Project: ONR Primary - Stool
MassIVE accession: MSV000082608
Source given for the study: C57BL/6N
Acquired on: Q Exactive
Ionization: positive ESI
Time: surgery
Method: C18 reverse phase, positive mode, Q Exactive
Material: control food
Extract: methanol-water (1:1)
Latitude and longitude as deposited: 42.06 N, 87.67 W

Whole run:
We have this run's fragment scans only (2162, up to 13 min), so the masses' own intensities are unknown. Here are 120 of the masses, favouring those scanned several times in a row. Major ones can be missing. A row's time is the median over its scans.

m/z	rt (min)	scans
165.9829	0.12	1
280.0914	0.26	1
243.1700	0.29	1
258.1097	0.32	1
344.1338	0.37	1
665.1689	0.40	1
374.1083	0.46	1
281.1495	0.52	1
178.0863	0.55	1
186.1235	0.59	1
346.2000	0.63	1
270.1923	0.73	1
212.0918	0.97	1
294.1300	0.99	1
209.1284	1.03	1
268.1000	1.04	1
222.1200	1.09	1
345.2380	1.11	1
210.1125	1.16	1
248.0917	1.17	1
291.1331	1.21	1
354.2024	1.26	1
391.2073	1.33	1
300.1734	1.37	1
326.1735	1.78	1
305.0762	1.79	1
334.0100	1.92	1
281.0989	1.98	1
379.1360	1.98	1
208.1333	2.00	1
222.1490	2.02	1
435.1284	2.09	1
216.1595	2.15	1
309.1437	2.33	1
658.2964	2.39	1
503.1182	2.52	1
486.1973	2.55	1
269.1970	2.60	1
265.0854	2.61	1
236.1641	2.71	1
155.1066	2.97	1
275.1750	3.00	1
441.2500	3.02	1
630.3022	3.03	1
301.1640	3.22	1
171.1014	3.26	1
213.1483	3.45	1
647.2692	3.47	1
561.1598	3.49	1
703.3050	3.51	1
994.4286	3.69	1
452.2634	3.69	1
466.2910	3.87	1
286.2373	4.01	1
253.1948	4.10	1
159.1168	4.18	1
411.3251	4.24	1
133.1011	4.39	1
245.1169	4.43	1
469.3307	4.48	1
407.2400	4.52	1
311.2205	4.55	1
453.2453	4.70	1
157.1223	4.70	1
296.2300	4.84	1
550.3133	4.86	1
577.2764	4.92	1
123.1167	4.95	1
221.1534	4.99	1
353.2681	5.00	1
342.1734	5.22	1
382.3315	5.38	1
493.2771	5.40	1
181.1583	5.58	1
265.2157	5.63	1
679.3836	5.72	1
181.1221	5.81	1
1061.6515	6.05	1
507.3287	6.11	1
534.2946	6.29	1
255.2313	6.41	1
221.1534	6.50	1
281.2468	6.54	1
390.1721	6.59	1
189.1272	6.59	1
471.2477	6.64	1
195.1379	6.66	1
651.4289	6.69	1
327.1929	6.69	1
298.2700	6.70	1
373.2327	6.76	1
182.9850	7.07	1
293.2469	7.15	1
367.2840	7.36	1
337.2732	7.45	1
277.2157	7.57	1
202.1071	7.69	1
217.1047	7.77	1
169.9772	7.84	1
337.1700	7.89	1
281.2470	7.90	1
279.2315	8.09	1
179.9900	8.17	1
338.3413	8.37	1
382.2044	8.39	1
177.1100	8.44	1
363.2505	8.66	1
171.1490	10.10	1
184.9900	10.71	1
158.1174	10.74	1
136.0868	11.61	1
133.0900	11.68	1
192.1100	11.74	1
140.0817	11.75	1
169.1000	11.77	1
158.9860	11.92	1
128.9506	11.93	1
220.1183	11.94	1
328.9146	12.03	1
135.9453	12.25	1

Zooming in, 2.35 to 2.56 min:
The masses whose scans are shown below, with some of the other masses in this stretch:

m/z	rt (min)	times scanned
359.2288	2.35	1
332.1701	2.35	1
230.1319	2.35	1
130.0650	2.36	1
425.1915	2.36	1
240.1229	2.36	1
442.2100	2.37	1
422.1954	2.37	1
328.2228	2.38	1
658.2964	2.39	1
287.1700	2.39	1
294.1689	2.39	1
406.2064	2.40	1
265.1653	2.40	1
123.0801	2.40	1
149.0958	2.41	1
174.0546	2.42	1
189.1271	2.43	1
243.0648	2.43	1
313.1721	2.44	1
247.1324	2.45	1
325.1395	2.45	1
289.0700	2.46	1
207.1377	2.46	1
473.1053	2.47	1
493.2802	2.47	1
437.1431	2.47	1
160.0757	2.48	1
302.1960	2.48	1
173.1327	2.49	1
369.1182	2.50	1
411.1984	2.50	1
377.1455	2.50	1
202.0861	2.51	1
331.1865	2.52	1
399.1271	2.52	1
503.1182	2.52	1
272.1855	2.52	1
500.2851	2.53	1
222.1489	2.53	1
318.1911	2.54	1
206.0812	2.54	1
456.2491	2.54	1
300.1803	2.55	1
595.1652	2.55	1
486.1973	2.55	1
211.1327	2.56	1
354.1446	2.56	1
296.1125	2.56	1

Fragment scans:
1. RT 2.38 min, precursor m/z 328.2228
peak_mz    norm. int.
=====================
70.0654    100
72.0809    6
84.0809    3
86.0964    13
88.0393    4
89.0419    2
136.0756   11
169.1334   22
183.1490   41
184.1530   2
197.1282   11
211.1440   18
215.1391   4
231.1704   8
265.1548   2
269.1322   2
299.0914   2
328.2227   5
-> C16H30N3O4+; most likely C16H29N3O4 as [M+H]+. No structure assigned. (p = 0.94).
Assigned peaks: m/z 70.0654 C4H8N+; m/z 72.0809 C4H10N+; m/z 86.0964 C5H12N+; m/z 88.0393 C3H6NO2+; m/z 136.0756 C8H10NO+; m/z 169.1334 C9H17N2O+; m/z 183.1490 C10H19N2O+; m/z 197.1282 C10H17N2O2+; m/z 211.1440 C11H19N2O2+; m/z 231.1704 C11H23N2O3+; m/z 328.2227 C16H30N3O4+ (precursor)
Chance of each structure for C16H29N3O4 [M+H]+: Ile-Pro-Val, CCC(C)C(N)C(=O)N1CCCC1C(=O)NC(C(=O)O)C(C)C 28%; Leu-Pro-Val, CC(C)CC(N)C(=O)N1CCCC1C(=O)NC(C(=O)O)C(C)C 10%; CCC(C)C(NC(=O)C1CCCN1C(=O)C(N)C(C)C)C(=O)O 3%; none of these 59%

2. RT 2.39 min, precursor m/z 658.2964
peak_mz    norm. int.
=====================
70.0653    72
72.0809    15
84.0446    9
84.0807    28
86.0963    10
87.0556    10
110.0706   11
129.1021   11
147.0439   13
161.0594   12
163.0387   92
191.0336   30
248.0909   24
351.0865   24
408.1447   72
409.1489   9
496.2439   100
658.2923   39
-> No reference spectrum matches. Candidate ion formulas, none certain: C33H44N3O11+, score 0.13. Neutral losses: C6H10O5 to 496.2439. By mass alone: 129.1021 C6H13N2O+, 110.0706 C5H8N3+, 87.0556 C3H7N2O+, 86.0963 C5H12N+, 84.0807 C5H10N+, 84.0446 C4H6NO+, 72.0809 C4H10N+, 70.0653 C4H8N+. Commonly read as 84.0807 (lysine or pipecolate immonium), 70.0653 (proline immonium), though other structures fit.

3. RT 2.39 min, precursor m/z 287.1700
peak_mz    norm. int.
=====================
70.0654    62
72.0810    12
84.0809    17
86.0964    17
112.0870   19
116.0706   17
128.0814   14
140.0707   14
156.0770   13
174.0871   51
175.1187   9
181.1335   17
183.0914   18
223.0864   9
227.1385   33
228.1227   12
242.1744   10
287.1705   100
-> C12H23N4O4+; most likely C12H22N4O4 as [M+H]+. No structure assigned. (p = 0.96).
Assigned peaks: m/z 70.0654 C4H8N+; m/z 72.0810 C4H10N+; m/z 84.0809 C5H10N+; m/z 86.0964 C5H12N+; m/z 112.0870 C5H10N3+; m/z 116.0706 C5H10NO2+; m/z 128.0814 C5H10N3O+; m/z 140.0707 C7H10NO2+; m/z 156.0770 C6H10N3O2+; m/z 174.0871 C6H12N3O3+; m/z 175.1187 C6H15N4O2+; m/z 181.1335 C10H17N2O+; m/z 227.1385 C11H19N2O3+; m/z 228.1227 C11H18NO4+; m/z 287.1705 C12H23N4O4+ (precursor)

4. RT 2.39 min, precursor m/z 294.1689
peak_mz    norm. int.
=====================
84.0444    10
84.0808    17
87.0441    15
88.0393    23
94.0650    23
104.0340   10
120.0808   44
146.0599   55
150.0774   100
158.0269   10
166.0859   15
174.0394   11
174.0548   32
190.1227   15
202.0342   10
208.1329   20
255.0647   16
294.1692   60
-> Tentative composition C16H24NO4+. A better scan would help confirm this. (p = 0.79).
Assigned peaks: m/z 84.0444 C4H6NO+; m/z 84.0808 C5H10N+; m/z 87.0441 C4H7O2+; m/z 88.0393 C3H6NO2+; m/z 94.0650 C6H8N+; m/z 104.0340 C3H6NO3+; m/z 120.0808 C8H10N+; m/z 146.0599 C9H8NO+; m/z 166.0859 C9H12NO2+; m/z 190.1227 C12H16NO+; m/z 208.1329 C12H18NO2+; m/z 294.1692 C16H24NO4+ (precursor)

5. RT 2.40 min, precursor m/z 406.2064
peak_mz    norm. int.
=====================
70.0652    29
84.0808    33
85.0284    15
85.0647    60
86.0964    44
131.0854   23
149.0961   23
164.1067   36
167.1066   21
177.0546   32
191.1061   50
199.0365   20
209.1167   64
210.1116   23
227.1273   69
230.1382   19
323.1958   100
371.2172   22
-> Composition C18H32NO9+; not identified further. (p = 1.00).
Assigned peaks: m/z 85.0284 C4H5O2+; m/z 85.0647 C5H9O+; m/z 131.0854 C10H11+; m/z 149.0961 C10H13O+; m/z 164.1067 C10H14NO+; m/z 167.1066 C10H15O2+; m/z 177.0546 C10H9O3+; m/z 191.1061 C12H15O2+; m/z 209.1167 C12H17O3+; m/z 210.1116 C11H16NO3+; m/z 227.1273 C12H19O4+; m/z 230.1382 C11H20NO4+

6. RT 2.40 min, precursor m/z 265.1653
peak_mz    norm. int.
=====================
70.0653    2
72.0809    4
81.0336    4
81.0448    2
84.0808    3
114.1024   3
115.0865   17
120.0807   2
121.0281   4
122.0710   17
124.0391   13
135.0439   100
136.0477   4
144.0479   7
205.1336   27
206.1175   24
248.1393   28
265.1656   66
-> C13H21N4O2+; most likely C13H20N4O2 as [M+H]+. No structure assigned. (p = 0.95). Class: Benzene and substituted derivatives.
Assigned peaks: m/z 72.0809 C4H10N+; m/z 115.0865 C5H11N2O+; m/z 121.0281 C7H5O2+; m/z 122.0710 C6H8N3+; m/z 124.0391 C6H6NO2+; m/z 135.0439 C8H7O2+; m/z 205.1336 C12H17N2O+; m/z 206.1175 C12H16NO2+; m/z 248.1393 C13H18N3O2+; m/z 265.1656 C13H21N4O2+ (precursor)

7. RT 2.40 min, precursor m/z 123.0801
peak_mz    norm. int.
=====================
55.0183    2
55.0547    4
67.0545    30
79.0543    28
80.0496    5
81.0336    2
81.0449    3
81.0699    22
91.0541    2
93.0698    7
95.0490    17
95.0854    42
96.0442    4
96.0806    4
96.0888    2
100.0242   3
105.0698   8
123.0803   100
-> Composition C8H11O+; not identified further. (p = 1.00).
Assigned peaks: m/z 55.0183 C3H3O+; m/z 55.0547 C4H7+; m/z 67.0545 C5H7+; m/z 79.0543 C6H7+; m/z 81.0336 C5H5O+; m/z 81.0699 C6H9+; m/z 93.0698 C7H9+; m/z 95.0490 C6H7O+; m/z 95.0854 C7H11+; m/z 105.0698 C8H9+; m/z 123.0803 C8H11O+ (precursor)

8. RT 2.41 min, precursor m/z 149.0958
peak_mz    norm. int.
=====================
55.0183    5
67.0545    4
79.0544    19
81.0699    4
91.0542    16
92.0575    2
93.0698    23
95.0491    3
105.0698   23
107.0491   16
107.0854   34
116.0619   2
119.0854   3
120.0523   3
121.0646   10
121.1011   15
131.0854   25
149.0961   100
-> Composition C10H13O+; not identified further. Possibly formed in the source. (p = 1.00).
Assigned peaks: m/z 55.0183 C3H3O+; m/z 67.0545 C5H7+; m/z 79.0544 C6H7+; m/z 81.0699 C6H9+; m/z 91.0542 C7H7+; m/z 93.0698 C7H9+; m/z 95.0491 C6H7O+; m/z 105.0698 C8H9+; m/z 107.0491 C7H7O+; m/z 107.0854 C8H11+; m/z 119.0854 C9H11+; m/z 121.0646 C8H9O+; m/z 121.1011 C9H13+; m/z 131.0854 C10H11+; m/z 149.0961 C10H13O+ (precursor)

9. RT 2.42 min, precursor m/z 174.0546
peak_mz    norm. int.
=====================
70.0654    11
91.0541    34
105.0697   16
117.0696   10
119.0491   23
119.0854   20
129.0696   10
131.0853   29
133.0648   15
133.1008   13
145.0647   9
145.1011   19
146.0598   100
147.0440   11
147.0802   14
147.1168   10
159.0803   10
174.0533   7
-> C10H8NO2+; most likely C10H7NO2 as [M+H]+. No structure assigned. (p = 0.75).
Assigned peaks: m/z 91.0541 C7H7+; m/z 119.0491 C8H7O+; m/z 146.0598 C9H8NO+; m/z 147.0440 C9H7O2+; m/z 174.0533 C10H8NO2+ (precursor)

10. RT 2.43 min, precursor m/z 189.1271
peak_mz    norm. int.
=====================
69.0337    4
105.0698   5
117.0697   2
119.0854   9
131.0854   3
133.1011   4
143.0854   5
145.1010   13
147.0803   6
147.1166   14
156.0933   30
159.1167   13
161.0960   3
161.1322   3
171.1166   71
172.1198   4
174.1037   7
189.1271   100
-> Composition C13H17O+; not identified further. (p = 1.00).
Assigned peaks: m/z 69.0337 C4H5O+; m/z 105.0698 C8H9+; m/z 119.0854 C9H11+; m/z 131.0854 C10H11+; m/z 133.1011 C10H13+; m/z 143.0854 C11H11+; m/z 145.1010 C11H13+; m/z 147.0803 C10H11O+; m/z 147.1166 C11H15+; m/z 156.0933 C12H12+•; m/z 159.1167 C12H15+; m/z 161.0960 C11H13O+; m/z 171.1166 C13H15+; m/z 174.1037 C12H14O+•; m/z 189.1271 C13H17O+ (precursor)

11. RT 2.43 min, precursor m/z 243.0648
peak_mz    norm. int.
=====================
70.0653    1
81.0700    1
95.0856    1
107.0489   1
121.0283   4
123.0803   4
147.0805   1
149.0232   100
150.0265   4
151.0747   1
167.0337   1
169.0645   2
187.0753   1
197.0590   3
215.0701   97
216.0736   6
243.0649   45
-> Composition C14H11O4+; not identified further. (p = 1.00).
Assigned peaks: m/z 121.0283 C7H5O2+; m/z 149.0232 C8H5O3+; m/z 215.0701 C13H11O3+; m/z 243.0649 C14H11O4+ (precursor)

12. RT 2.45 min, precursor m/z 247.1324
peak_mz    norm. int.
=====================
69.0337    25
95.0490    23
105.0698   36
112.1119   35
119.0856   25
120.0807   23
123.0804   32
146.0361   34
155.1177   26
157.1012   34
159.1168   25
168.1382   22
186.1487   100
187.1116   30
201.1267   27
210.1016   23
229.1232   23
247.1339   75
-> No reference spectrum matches. Formula: undetermined. Neutral losses: CH2O2 to 201.1267, C2H4O2 to 187.1116. By mass alone: 168.1382 C10H18NO+, 159.1168 C12H15+, 157.1012 C12H13+, 155.1177 C8H15N2O+, 123.0804 C8H11O+, 119.0856 C9H11+, 112.1119 C7H14N+, 105.0698 C8H9+, 95.0490 C6H7O+, 69.0337 C4H5O+.

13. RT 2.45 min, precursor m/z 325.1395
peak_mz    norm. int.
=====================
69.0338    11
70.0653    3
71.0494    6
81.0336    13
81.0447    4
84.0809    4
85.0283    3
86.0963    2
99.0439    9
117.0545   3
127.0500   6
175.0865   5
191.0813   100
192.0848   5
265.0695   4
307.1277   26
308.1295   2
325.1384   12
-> Likely Quinoxalinedione + 2Methyl +, Cc1cc2[nH]c(=O)c(=O)n(CC(O)C(O)C(O)CO)c2cc1C (C15H20N2O6, [M+H]+). (p = 0.83).
Assigned peaks: m/z 69.0338 C4H5O+; m/z 71.0494 C4H7O+; m/z 81.0336 C5H5O+; m/z 99.0439 C5H7O2+; m/z 127.0500 C5H7N2O2+; m/z 175.0865 C10H11N2O+; m/z 191.0813 C10H11N2O2+ from *n1c(=O)c(=O)[nH]c2cc(C)c(C)cc21; m/z 307.1277 C15H19N2O5+; m/z 325.1384 C15H21N2O6+ (precursor)
Chance of each structure for C15H20N2O6 [M+H]+: Quinoxalinedione + 2Methyl +, Cc1cc2[nH]c(=O)c(=O)n(CC(O)C(O)C(O)CO)c2cc1C 83%; none of these 17%

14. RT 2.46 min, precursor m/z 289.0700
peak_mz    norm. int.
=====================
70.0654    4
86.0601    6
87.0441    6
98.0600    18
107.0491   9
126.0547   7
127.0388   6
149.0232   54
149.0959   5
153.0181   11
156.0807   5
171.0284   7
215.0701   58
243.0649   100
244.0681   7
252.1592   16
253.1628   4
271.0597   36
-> C15H13O6+; most likely C15H12O6 as [M+H]+. No structure assigned. (p = 1.00).
Assigned peaks: m/z 87.0441 C4H7O2+; m/z 107.0491 C7H7O+; m/z 127.0388 C6H7O3+; m/z 149.0232 C8H5O3+; m/z 153.0181 C7H5O4+; m/z 171.0284 C7H7O5+; m/z 215.0701 C13H11O3+; m/z 243.0649 C14H11O4+; m/z 271.0597 C15H11O5+
Chance of each structure for C15H12O6 [M+H]+: Dihydrokaempferol, O=C1c2c(O)cc(O)cc2OC(c2ccc(O)cc2)C1O 18%; Maesopsin, O=C1c2c(O)cc(O)cc2OC1(O)Cc1ccc(O)cc1 6%; 3,3,5,7-tetrahydroxy-2-phenyl-2H-chromen-4-one, O=C1c2c(O)cc(O)cc2OC(c2ccccc2)C1(O)O 5%; none of these 71%

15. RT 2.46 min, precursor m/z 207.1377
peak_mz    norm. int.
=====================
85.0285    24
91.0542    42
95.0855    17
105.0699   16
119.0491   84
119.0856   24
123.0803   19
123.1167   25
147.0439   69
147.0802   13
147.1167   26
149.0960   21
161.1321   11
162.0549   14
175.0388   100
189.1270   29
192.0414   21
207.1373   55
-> Composition C13H19O2+; not identified further. (p = 0.98).
Assigned peaks: m/z 85.0285 C4H5O2+; m/z 91.0542 C7H7+; m/z 95.0855 C7H11+; m/z 105.0699 C8H9+; m/z 119.0491 C8H7O+; m/z 119.0856 C9H11+; m/z 123.0803 C8H11O+; m/z 123.1167 C9H15+; m/z 147.0802 C10H11O+; m/z 147.1167 C11H15+; m/z 149.0960 C10H13O+; m/z 161.1321 C12H17+; m/z 189.1270 C13H17O+; m/z 207.1373 C13H19O2+ (precursor)
Chance of each structure for C13H18O2 [M+H]+: 3,5,5-trimethyl-4-[(E)-3-oxobut-1-enyl]cyclohex-2-en-1-one, CC(=O)C=CC1C(C)=CC(=O)CC1(C)C 8%; 4-Oxo-b-ionone, CC(=O)C=CC1=C(C)C(=O)CCC1(C)C 3%; none of these 89%

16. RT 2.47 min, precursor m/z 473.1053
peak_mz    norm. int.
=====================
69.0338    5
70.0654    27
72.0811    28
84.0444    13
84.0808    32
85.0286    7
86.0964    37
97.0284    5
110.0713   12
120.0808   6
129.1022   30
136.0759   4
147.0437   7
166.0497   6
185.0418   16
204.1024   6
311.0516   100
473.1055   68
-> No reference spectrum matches. Formula: undetermined. Neutral losses: C6H10O5 to 311.0516. By mass alone: 129.1022 C6H13N2O+, 120.0808 C8H10N+, 110.0713 C5H8N3+, 97.0284 C5H5O2+, 86.0964 C5H12N+, 85.0286 C4H5O2+, 84.0808 C5H10N+, 84.0444 C4H6NO+, 72.0811 C4H10N+, 70.0654 C4H8N+. Commonly read as 86.0964 (leucine or isoleucine immonium), 84.0808 (lysine or pipecolate immonium), 70.0654 (proline immonium), though other structures fit.

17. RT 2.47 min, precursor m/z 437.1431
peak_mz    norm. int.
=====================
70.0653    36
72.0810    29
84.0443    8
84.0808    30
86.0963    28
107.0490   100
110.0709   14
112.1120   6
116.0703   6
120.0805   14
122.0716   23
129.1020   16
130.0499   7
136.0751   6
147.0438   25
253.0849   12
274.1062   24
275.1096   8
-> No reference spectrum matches. Formula: undetermined. By mass alone: 130.0499 C5H8NO3+, 129.1020 C6H13N2O+, 120.0805 C8H10N+, 116.0703 C5H10NO2+, 112.1120 C7H14N+, 110.0709 C5H8N3+, 107.0490 C7H7O+, 86.0963 C5H12N+, 84.0808 C5H10N+, 84.0443 C4H6NO+, 72.0810 C4H10N+, 70.0653 C4H8N+. Commonly read as 86.0963 (leucine or isoleucine immonium), 84.0808 (lysine or pipecolate immonium), 70.0653 (proline immonium), though other structures fit.

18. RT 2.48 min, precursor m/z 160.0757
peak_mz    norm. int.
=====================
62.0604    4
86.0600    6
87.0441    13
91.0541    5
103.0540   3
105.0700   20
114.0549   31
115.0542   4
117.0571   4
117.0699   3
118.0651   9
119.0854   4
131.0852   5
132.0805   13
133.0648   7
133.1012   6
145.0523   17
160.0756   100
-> Composition C10H10NO+; not identified further. Possibly formed in the source. (p = 1.00).
Assigned peaks: m/z 91.0541 C7H7+; m/z 103.0540 C8H7+; m/z 105.0700 C8H9+; m/z 115.0542 C9H7+; m/z 117.0571 C8H7N+•; m/z 117.0699 C9H9+; m/z 118.0651 C8H8N+; m/z 132.0805 C9H10N+; m/z 133.0648 C9H9O+; m/z 145.0523 C9H7NO+•; m/z 160.0756 C10H10NO+ (precursor)

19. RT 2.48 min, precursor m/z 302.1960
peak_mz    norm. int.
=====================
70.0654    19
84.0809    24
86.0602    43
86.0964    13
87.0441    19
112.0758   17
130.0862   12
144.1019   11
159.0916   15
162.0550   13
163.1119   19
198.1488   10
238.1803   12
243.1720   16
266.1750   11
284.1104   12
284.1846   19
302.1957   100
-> C15H28NO5+; most likely C15H27NO5 as [M+H]+. No structure assigned. (p = 0.83).
Assigned peaks: m/z 70.0654 C4H8N+; m/z 84.0809 C5H10N+; m/z 86.0602 C4H8NO+; m/z 86.0964 C5H12N+; m/z 87.0441 C4H7O2+; m/z 112.0758 C6H10NO+; m/z 130.0862 C6H12NO2+; m/z 144.1019 C7H14NO2+; m/z 162.0550 C9H8NO2+; m/z 163.1119 C11H15O+; m/z 198.1488 C11H20NO2+; m/z 238.1803 C14H24NO2+; m/z 266.1750 C15H24NO3+; m/z 284.1846 C15H26NO4+; m/z 302.1957 C15H28NO5+ (precursor)

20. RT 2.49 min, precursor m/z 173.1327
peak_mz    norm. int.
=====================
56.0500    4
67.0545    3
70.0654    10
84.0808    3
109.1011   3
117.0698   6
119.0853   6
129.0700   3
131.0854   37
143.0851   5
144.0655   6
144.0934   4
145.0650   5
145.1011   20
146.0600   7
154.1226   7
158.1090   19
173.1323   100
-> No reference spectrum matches. Formula: undetermined. Neutral losses: C2H4 to 145.1011, C3H6 to 131.0854, C4H8 to 117.0698. By mass alone: 145.1011 C11H13+, 143.0851 C11H11+, 131.0854 C10H11+, 129.0700 C10H9+, 119.0853 C9H11+, 117.0698 C9H9+, 67.0545 C5H7+.

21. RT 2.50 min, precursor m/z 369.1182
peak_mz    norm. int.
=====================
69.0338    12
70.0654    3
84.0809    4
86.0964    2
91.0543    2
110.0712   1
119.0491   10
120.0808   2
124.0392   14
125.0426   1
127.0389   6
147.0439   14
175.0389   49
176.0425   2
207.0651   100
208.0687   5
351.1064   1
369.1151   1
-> Composition C17H21O9+; not identified further. (p = 1.00). Class: Cinnamic acids and derivatives.
Assigned peaks: m/z 69.0338 C4H5O+; m/z 119.0491 C8H7O+; m/z 127.0389 C6H7O3+; m/z 147.0439 C9H7O2+; m/z 175.0389 C10H7O3+; m/z 207.0651 C11H11O4+; m/z 369.1151 C17H21O9+ (precursor)

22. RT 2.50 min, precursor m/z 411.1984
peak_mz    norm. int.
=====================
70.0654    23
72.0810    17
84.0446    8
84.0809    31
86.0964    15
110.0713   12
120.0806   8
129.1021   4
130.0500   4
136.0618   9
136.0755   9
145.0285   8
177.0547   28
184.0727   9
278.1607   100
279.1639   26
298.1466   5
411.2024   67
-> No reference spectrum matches. Candidate ion formulas, none certain: C17H27N6O6+, score 0.22. By mass alone: 136.0755 C8H10NO+, 136.0618 C5H6N5+, 120.0806 C8H10N+, 110.0713 C5H8N3+, 86.0964 C5H12N+, 84.0809 C5H10N+, 84.0446 C4H6NO+, 72.0810 C4H10N+, 70.0654 C4H8N+. Commonly read as 84.0809 (lysine or pipecolate immonium), 70.0654 (proline immonium), though other structures fit.

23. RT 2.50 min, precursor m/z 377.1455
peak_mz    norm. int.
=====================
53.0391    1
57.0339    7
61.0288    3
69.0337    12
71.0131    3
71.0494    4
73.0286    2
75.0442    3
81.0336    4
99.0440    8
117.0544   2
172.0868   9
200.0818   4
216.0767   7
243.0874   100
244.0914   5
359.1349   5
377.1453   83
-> Neutral formula C17H20N4O6 ([M+H]+); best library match Riboflavin, SMILES Cc1cc2nc3c(O)nc(=O)nc-3n(CC(O)C(O)C(O)CO)c2cc1C.
Assigned peaks: m/z 57.0339 C3H5O+; m/z 61.0288 C2H5O2+; m/z 69.0337 C4H5O+; m/z 71.0131 C3H3O2+; m/z 71.0494 C4H7O+; m/z 73.0286 C3H5O2+; m/z 75.0442 C3H7O2+; m/z 81.0336 C5H5O+; m/z 99.0440 C5H7O2+; m/z 172.0868 C10H10N3+; m/z 200.0818 C11H10N3O+; m/z 216.0767 C11H10N3O2+; m/z 243.0874 C12H11N4O2+ from *n1c2nc(=O)nc(O)c-2nc2cc(C)c(C)cc21; m/z 359.1349 C17H19N4O5+; m/z 377.1453 C17H21N4O6+ (precursor)

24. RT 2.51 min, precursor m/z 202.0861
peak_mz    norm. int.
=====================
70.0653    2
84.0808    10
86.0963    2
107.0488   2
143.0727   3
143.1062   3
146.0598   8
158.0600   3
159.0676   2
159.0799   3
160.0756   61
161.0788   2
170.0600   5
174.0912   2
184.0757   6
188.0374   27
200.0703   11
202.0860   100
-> Composition C12H12NO2+; not identified further. (p = 0.99).
Assigned peaks: m/z 146.0598 C9H8NO+; m/z 158.0600 C10H8NO+; m/z 159.0799 C11H11O+; m/z 160.0756 C10H10NO+; m/z 170.0600 C11H8NO+; m/z 184.0757 C12H10NO+; m/z 202.0860 C12H12NO2+ (precursor)

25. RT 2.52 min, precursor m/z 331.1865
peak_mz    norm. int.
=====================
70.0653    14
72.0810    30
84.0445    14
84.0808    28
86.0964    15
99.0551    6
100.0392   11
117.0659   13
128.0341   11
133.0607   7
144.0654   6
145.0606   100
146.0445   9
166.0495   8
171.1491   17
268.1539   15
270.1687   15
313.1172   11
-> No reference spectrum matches. Candidate ion formulas, none certain: C15H27N2O6+, score 0.24. By mass alone: 171.1491 C9H19N2O+, 145.0606 C5H9N2O3+, 144.0654 C6H10NO3+, 128.0341 C5H6NO3+, 117.0659 C4H9N2O2+, 100.0392 C4H6NO2+, 99.0551 C4H7N2O+, 86.0964 C5H12N+, 84.0808 C5H10N+, 84.0445 C4H6NO+, 72.0810 C4H10N+, 70.0653 C4H8N+. Commonly read as 84.0808 (lysine or pipecolate immonium), though other structures fit.

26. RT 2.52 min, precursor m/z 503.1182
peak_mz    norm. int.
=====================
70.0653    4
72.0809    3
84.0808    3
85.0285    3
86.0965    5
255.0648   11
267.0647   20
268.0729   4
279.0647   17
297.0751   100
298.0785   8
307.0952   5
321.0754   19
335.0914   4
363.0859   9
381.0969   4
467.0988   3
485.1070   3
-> [M+H]+ of C24H22O12; best candidate, uncertain: O=C(O)CC(=O)OCC1OC(c2c(O)ccc3c(=O)c(-c4ccc(O)cc4)coc23)C(O)C(O)C1O. (p = 0.53).
Assigned peaks: m/z 255.0648 C15H11O4+; m/z 267.0647 C16H11O4+; m/z 279.0647 C17H11O4+; m/z 297.0751 C17H13O5+; m/z 307.0952 C19H15O4+; m/z 321.0754 C19H13O5+; m/z 363.0859 C21H15O6+
Chance of each structure for C24H22O12 [M+H]+: O=C(O)CC(=O)OCC1OC(c2c(O)ccc3c(=O)c(-c4ccc(O)cc4)coc23)C(O)C(O)C1O 53%; none of these 47%

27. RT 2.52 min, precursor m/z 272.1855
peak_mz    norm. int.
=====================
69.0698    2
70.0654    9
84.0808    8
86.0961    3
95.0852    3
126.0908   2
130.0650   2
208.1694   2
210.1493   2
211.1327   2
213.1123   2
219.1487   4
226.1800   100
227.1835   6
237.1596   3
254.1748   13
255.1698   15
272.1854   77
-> C14H26NO4+; most likely C14H25NO4 as [M+H]+. No structure assigned. (p = 0.92). Class: Carboxylic acids and derivatives.
Assigned peaks: m/z 70.0654 C4H8N+; m/z 84.0808 C5H10N+; m/z 226.1800 C13H24NO2+; m/z 254.1748 C14H24NO3+; m/z 272.1854 C14H26NO4+ (precursor)

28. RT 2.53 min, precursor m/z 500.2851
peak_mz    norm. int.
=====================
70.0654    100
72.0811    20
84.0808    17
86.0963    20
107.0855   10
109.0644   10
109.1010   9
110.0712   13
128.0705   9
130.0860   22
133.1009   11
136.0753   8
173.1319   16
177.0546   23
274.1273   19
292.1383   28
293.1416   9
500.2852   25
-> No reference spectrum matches. Candidate ion formulas, none certain: C25H42NO9+, score 0.83. Assuming C25H42NO9+: assigned ions: 292.1383 C12H22NO7+, 274.1273 C12H20NO6+, 177.0546 C10H9O3+, 173.1319 C13H17+, 133.1009 C10H13+, 109.1010 C8H13+, 109.0644 C7H9O+, 107.0855 C8H11+.

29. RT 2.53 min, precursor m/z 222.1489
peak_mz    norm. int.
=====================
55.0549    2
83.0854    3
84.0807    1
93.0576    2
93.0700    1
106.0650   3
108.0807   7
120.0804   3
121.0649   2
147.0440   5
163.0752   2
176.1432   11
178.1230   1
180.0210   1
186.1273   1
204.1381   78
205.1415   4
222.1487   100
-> Level 3: related to the [M+H]+ ion of 5-acetyl-2,6-dimethyl-2,3-dihydro-1H-pyridin-4-one, CC(=O)C1=C(C)NC(C)CC1=O, with +C4H6 (+54.0470 Da). Formula C13H19NO2, [M+H]+. The scaffold is a hypothesis.
Assigned peaks: m/z 106.0650 C7H8N+; m/z 108.0807 C7H10N+; m/z 120.0804 C8H10N+; m/z 176.1432 C12H18N+; m/z 186.1273 C13H16N+; m/z 204.1381 C13H18NO+; m/z 222.1487 C13H20NO2+ (precursor)

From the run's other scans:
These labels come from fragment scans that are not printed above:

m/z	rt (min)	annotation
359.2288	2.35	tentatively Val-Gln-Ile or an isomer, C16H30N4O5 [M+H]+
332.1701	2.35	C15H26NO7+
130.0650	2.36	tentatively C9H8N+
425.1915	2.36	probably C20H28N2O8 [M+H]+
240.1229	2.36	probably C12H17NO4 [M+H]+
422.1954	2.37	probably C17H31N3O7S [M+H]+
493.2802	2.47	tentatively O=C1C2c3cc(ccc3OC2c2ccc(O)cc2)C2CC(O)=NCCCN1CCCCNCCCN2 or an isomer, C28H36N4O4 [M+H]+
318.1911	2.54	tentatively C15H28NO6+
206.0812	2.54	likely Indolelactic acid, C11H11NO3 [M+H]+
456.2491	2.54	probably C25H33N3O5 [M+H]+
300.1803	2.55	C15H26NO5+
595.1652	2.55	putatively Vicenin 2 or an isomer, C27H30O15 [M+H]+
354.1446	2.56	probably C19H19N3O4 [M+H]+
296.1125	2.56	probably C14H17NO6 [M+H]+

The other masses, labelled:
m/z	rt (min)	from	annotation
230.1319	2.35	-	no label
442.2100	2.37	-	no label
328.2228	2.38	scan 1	probably C16H29N3O4 [M+H]+
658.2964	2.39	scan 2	no label
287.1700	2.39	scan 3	probably C12H22N4O4 [M+H]+
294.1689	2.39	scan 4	tentatively C16H24NO4+
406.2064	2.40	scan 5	C18H32NO9+
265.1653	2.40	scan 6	probably C13H20N4O2 [M+H]+
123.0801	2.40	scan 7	C8H11O+
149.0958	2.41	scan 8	C10H13O+
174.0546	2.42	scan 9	probably C10H7NO2 [M+H]+
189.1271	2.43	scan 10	C13H17O+
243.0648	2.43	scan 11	C14H11O4+
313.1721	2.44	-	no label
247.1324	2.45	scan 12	no label
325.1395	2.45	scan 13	likely Quinoxalinedione + 2Methyl +, C15H20N2O6 [M+H]+
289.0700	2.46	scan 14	probably C15H12O6 [M+H]+
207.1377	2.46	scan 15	C13H19O2+
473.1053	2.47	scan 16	no label
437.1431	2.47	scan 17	no label
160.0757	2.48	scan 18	C10H10NO+
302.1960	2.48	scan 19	probably C15H27NO5 [M+H]+
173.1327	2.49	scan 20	no label
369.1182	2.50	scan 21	C17H21O9+
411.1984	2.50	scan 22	no label
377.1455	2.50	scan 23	putatively Riboflavin, C17H20N4O6 [M+H]+
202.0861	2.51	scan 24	C12H12NO2+
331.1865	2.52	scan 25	no label
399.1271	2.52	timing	probably [M+Na]+ of the molecule that gives 377.1455 (putatively Riboflavin)
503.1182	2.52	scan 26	tentatively O=C(O)CC(=O)OCC1OC(c2c(O)ccc3c(=O)c(-c4ccc(O)cc4)coc23)C(O)C(O)C1O, C24H22O12 [M+H]+
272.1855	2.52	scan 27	probably C14H25NO4 [M+H]+
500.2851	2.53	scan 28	no label
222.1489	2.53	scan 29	probably C13H19NO2 [M+H]+
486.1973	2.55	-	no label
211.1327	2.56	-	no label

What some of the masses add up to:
- At 2.50 min, 2 masses probably come from one molecule, putatively Riboflavin (C17H20N4O6): 377.1455 [M+H]+ and 399.1271 [M+Na]+.